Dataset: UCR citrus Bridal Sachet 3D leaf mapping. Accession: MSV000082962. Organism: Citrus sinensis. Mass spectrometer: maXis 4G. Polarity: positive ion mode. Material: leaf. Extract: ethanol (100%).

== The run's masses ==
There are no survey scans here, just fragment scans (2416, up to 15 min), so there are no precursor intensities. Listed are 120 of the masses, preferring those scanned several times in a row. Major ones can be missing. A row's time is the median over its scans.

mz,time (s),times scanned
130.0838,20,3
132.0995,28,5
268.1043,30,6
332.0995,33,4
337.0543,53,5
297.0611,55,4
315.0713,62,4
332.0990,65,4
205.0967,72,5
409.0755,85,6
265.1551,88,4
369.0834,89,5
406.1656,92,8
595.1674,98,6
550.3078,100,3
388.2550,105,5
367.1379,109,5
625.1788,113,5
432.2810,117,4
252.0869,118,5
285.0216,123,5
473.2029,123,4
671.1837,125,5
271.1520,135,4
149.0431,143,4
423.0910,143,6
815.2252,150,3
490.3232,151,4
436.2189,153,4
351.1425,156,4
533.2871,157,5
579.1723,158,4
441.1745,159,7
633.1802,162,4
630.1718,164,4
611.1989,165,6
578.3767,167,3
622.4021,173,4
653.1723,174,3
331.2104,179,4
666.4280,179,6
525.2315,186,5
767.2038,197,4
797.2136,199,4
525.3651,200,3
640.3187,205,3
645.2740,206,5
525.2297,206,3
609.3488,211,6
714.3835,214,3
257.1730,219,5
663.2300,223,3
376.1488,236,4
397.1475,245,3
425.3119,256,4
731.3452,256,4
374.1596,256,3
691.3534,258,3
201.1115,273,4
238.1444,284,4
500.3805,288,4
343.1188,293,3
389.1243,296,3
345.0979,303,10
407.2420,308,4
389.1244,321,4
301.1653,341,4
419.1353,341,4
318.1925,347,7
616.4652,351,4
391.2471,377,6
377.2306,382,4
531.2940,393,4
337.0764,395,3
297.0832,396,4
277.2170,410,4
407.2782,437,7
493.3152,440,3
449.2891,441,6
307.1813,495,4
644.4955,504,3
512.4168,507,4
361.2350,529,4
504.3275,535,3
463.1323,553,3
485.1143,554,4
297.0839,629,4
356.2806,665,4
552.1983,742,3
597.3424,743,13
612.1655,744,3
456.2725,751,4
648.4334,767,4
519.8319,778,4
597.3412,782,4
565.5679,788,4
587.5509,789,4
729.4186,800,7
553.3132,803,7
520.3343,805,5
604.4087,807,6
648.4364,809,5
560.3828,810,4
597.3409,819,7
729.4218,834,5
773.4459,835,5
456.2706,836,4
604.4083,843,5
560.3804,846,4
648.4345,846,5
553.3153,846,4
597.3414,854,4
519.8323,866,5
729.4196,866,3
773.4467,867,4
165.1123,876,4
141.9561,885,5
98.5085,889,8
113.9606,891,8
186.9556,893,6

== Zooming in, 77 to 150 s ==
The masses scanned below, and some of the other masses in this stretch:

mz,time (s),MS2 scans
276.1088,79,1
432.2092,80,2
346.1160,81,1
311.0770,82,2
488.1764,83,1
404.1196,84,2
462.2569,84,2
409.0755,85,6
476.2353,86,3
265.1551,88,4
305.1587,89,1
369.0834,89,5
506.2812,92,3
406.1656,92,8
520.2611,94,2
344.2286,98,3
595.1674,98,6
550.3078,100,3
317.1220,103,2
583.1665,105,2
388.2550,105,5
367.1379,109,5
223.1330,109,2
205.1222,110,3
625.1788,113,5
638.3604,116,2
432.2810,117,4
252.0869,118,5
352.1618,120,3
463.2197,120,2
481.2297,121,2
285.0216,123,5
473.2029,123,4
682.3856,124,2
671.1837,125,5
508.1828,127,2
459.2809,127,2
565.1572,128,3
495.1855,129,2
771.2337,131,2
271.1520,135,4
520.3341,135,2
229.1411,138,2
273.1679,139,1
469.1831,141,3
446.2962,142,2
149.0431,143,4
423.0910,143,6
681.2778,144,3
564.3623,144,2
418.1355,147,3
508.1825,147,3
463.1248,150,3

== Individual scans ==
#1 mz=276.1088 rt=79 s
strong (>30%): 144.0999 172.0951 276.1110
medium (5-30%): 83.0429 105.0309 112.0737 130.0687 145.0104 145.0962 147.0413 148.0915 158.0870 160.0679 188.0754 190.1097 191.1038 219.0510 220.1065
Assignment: Ion formula probably C11H18NO7+. A better scan would help confirm this.

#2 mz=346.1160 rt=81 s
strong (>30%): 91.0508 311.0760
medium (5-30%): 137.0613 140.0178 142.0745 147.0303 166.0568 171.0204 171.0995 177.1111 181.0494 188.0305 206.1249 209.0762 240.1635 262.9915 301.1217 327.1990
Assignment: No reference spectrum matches. No formula scored well. Losses from the precursor: H2O + NH3 to 311.0760.

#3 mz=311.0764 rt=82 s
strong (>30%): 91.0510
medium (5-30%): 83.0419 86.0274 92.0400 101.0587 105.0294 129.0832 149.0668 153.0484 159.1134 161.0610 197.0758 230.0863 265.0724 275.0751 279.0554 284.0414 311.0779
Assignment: Ion formula probably C14H15O8+. A better scan would help confirm this. Much of the strong signal is not assigned to this ion.

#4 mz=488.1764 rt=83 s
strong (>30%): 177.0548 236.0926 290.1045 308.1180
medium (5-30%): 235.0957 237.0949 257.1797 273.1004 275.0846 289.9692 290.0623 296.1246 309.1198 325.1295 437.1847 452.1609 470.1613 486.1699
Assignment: Fragments: 470.1613 C21H28NO11+, 290.1045 C8H20NO10+, 236.0926 C12H14NO4+, 177.0548 C10H9O3+. Ion formula probably C21H30NO12+.

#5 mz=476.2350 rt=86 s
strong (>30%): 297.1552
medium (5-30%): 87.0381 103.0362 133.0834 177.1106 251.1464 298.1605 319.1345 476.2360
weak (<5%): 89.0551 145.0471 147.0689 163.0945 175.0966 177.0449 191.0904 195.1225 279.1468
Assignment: Fragments: 297.1552 C12H25O8+, 251.1464 C11H23O6+, 177.1106 C8H17O4+, 175.0966 C8H15O4+. Ion formula probably C18H38NO13+.
Possible structures for C18H34O13 [M+NH4]+ (probability): O=C(O)COCCOCCOCCOCCOCCOC1OC(CO)C(O)C(O)C1O (in silico) 12% | something else 88%

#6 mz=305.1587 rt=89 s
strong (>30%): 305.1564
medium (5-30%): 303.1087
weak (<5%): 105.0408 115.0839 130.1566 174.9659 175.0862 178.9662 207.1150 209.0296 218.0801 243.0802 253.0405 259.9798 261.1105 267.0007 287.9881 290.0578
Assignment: Ion formula probably C12H26NaO7+. Another ion of the same compound would help confirm this.

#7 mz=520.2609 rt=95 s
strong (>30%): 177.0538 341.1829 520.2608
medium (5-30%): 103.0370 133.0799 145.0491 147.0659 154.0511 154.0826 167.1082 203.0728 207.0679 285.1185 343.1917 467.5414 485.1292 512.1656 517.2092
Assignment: Ion formula probably C20H42NO14+. A better scan would help confirm this.

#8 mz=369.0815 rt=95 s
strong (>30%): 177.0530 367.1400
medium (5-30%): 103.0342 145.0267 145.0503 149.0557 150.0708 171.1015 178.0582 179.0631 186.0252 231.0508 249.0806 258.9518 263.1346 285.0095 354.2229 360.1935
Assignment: Ion formula probably C16H17O10+. A better scan would help confirm this. Much of the strong signal is not assigned to this ion.

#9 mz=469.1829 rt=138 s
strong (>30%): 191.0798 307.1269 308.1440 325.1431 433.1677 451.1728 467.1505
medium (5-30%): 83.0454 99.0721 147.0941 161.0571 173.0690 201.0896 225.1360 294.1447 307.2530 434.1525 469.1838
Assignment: Ion formula probably C24H30NaO8+.

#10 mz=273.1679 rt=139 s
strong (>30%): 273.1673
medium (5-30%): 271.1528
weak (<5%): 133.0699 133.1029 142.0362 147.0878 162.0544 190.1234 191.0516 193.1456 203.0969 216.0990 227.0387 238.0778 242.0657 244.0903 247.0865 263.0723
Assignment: The ion is C12H26NaO5+. Another ion of the same compound would help confirm this.

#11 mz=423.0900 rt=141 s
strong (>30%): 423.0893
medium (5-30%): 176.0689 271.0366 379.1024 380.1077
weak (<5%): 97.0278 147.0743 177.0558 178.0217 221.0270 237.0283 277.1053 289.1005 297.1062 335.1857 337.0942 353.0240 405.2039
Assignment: Ion formula probably C17H20NaO11+. A better scan would help confirm this.

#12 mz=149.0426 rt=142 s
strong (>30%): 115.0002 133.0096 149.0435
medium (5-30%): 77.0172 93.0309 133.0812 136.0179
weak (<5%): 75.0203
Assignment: Ion formula probably C4H6N4NaO+. A better scan would help confirm this.

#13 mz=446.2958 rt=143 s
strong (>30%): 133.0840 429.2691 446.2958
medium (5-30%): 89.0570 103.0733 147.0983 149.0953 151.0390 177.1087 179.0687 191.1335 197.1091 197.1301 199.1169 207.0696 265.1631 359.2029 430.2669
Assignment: C19H44NO10+; most likely C19H40O10 as [M+NH4]+. No structure assigned. A better scan would help confirm this.
Possible structures for C19H40O10 [M+NH4]+ (probability): nonaethylene glycol monomethyl ether, COCCOCCOCCOCCOCCOCCOCCOCCOCCO 42% | something else 58%

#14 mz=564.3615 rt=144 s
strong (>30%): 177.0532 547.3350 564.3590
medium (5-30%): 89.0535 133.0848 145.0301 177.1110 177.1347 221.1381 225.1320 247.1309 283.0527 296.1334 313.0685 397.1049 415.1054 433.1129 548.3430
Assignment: [M+NH4]+ of C24H50O13; best candidate, uncertain: dodecaethylene glycol, OCCOCCOCCOCCOCCOCCOCCOCCOCCOCCOCCOCCO.
Possible structures for C24H50O13 [M+NH4]+ (probability): dodecaethylene glycol, OCCOCCOCCOCCOCCOCCOCCOCCOCCOCCOCCOCCO 68% | something else 32%

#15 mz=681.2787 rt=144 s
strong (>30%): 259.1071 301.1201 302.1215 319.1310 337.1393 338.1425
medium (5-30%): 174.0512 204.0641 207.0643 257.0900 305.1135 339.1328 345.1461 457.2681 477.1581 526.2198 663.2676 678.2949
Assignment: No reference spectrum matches. Formula candidates: C39H41N2O9+, score 0.14. Losses from the precursor: H2O to 663.2676.

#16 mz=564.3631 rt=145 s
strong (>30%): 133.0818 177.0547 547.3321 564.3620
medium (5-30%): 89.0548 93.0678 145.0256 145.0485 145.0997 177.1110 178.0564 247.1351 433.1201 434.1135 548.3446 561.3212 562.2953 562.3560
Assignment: [M+NH4]+ of C24H50O13, probably dodecaethylene glycol, OCCOCCOCCOCCOCCOCCOCCOCCOCCOCCOCCOCCO. A better scan would help confirm this.
Possible structures for C24H50O13 [M+NH4]+ (probability): dodecaethylene glycol, OCCOCCOCCOCCOCCOCCOCCOCCOCCOCCOCCOCCO 78% | something else 22%

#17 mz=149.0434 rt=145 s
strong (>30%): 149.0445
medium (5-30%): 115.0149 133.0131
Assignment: Ion formula probably C5H9O5+. A better scan would help confirm this.

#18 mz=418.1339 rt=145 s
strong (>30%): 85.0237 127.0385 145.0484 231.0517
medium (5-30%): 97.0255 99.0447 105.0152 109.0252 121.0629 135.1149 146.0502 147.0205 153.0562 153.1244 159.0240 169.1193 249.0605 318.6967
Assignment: Ion formula probably C17H24NO11+. A better scan would help confirm this.

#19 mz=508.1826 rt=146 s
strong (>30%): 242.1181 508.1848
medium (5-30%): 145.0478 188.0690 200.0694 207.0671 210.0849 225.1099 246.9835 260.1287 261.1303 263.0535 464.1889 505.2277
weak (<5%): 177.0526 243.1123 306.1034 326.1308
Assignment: C24H30NO11+; most likely C24H29NO11 as [M+H]+. No structure assigned. A better scan would help confirm this.

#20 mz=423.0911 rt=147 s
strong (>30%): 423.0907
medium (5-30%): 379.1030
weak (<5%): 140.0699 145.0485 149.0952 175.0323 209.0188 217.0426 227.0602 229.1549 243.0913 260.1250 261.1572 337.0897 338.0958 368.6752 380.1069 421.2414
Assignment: Ion formula probably C17H20NaO11+. A better scan would help confirm this.

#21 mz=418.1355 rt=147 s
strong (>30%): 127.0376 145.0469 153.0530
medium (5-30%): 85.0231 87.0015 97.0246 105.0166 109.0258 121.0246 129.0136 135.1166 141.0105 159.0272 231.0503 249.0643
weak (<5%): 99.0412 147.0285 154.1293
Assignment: C17H24NO11+; most likely C17H20O11 as [M+NH4]+. No structure assigned. A better scan would help confirm this.

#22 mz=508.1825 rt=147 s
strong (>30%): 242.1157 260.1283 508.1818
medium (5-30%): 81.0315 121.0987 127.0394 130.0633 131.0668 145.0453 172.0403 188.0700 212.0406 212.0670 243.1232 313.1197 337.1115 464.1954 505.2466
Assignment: C24H30NO11+; most likely C24H29NO11 as [M+H]+. No structure assigned. A better scan would help confirm this.

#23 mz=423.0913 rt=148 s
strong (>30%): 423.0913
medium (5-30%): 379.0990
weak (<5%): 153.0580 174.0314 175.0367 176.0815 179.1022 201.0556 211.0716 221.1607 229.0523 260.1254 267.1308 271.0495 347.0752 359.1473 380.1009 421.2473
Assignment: Elutes with scan 21, and together they fit one molecule, C17H20O11, as [M+NH4]+ there and [M+Na]+ here. The ion is then C17H20NaO11+.

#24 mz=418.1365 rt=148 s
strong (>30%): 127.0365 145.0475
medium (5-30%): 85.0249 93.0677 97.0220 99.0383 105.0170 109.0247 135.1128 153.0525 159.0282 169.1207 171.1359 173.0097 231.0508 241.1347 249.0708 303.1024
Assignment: Ion formula probably C17H24NO11+. A better scan would help confirm this.

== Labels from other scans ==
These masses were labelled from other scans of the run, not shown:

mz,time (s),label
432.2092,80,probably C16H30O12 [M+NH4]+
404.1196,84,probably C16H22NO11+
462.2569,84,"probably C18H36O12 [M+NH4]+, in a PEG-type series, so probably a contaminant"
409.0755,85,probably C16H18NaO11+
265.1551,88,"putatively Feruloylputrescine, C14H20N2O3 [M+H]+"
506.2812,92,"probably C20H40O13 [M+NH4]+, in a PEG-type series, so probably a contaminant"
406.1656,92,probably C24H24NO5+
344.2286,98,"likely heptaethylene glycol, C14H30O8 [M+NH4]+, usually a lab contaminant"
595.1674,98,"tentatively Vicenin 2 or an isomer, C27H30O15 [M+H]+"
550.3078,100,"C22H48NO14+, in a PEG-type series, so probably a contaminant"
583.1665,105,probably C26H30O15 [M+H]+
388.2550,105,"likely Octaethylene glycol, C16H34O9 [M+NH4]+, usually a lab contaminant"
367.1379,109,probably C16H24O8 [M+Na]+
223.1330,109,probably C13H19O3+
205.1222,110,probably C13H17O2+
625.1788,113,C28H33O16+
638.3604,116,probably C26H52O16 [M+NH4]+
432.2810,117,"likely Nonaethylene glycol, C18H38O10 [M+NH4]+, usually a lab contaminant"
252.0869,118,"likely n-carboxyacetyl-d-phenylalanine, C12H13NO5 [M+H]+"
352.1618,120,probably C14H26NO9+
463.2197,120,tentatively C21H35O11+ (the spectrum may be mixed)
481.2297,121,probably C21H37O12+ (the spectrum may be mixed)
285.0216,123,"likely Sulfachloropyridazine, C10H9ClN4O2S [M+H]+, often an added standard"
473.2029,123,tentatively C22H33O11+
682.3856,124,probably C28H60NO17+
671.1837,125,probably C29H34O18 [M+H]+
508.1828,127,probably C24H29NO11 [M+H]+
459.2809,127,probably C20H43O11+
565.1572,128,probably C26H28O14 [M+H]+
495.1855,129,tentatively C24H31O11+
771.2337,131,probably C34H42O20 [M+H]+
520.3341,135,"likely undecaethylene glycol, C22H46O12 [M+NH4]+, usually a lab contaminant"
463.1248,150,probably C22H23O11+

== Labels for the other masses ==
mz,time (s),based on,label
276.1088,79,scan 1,tentatively C11H18NO7+
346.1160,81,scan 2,unassigned
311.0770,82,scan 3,tentatively C14H15O8+ (the spectrum may be mixed)
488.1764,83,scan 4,tentatively C21H30NO12+
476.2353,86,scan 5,tentatively C18H38NO13+
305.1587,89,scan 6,tentatively C12H26NaO7+
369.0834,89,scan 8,tentatively C16H17O10+ (the spectrum may be mixed)
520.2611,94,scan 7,tentatively C20H42NO14+
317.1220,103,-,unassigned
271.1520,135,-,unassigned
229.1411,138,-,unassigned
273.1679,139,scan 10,probably C12H26NaO5+
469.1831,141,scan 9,tentatively C24H30NaO8+
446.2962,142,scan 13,"probably C19H40O10 [M+NH4]+, in a PEG-type series, so probably a contaminant"
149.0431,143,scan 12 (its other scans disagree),tentatively C4H6N4NaO+
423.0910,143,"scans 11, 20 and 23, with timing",probably [M+Na]+ of the molecule that gives 418.1355 (C17H20O11)
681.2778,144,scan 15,unassigned
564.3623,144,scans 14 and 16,"likely dodecaethylene glycol, C24H50O13 [M+NH4]+, usually a lab contaminant"
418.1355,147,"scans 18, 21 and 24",probably C17H20O11 [M+NH4]+
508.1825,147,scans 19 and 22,probably C24H29NO11 [M+H]+

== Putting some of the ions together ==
- At 147 s, 2 masses probably come from one molecule, C17H20O11: 418.1355 [M+NH4]+ and 423.0910 [M+Na]+.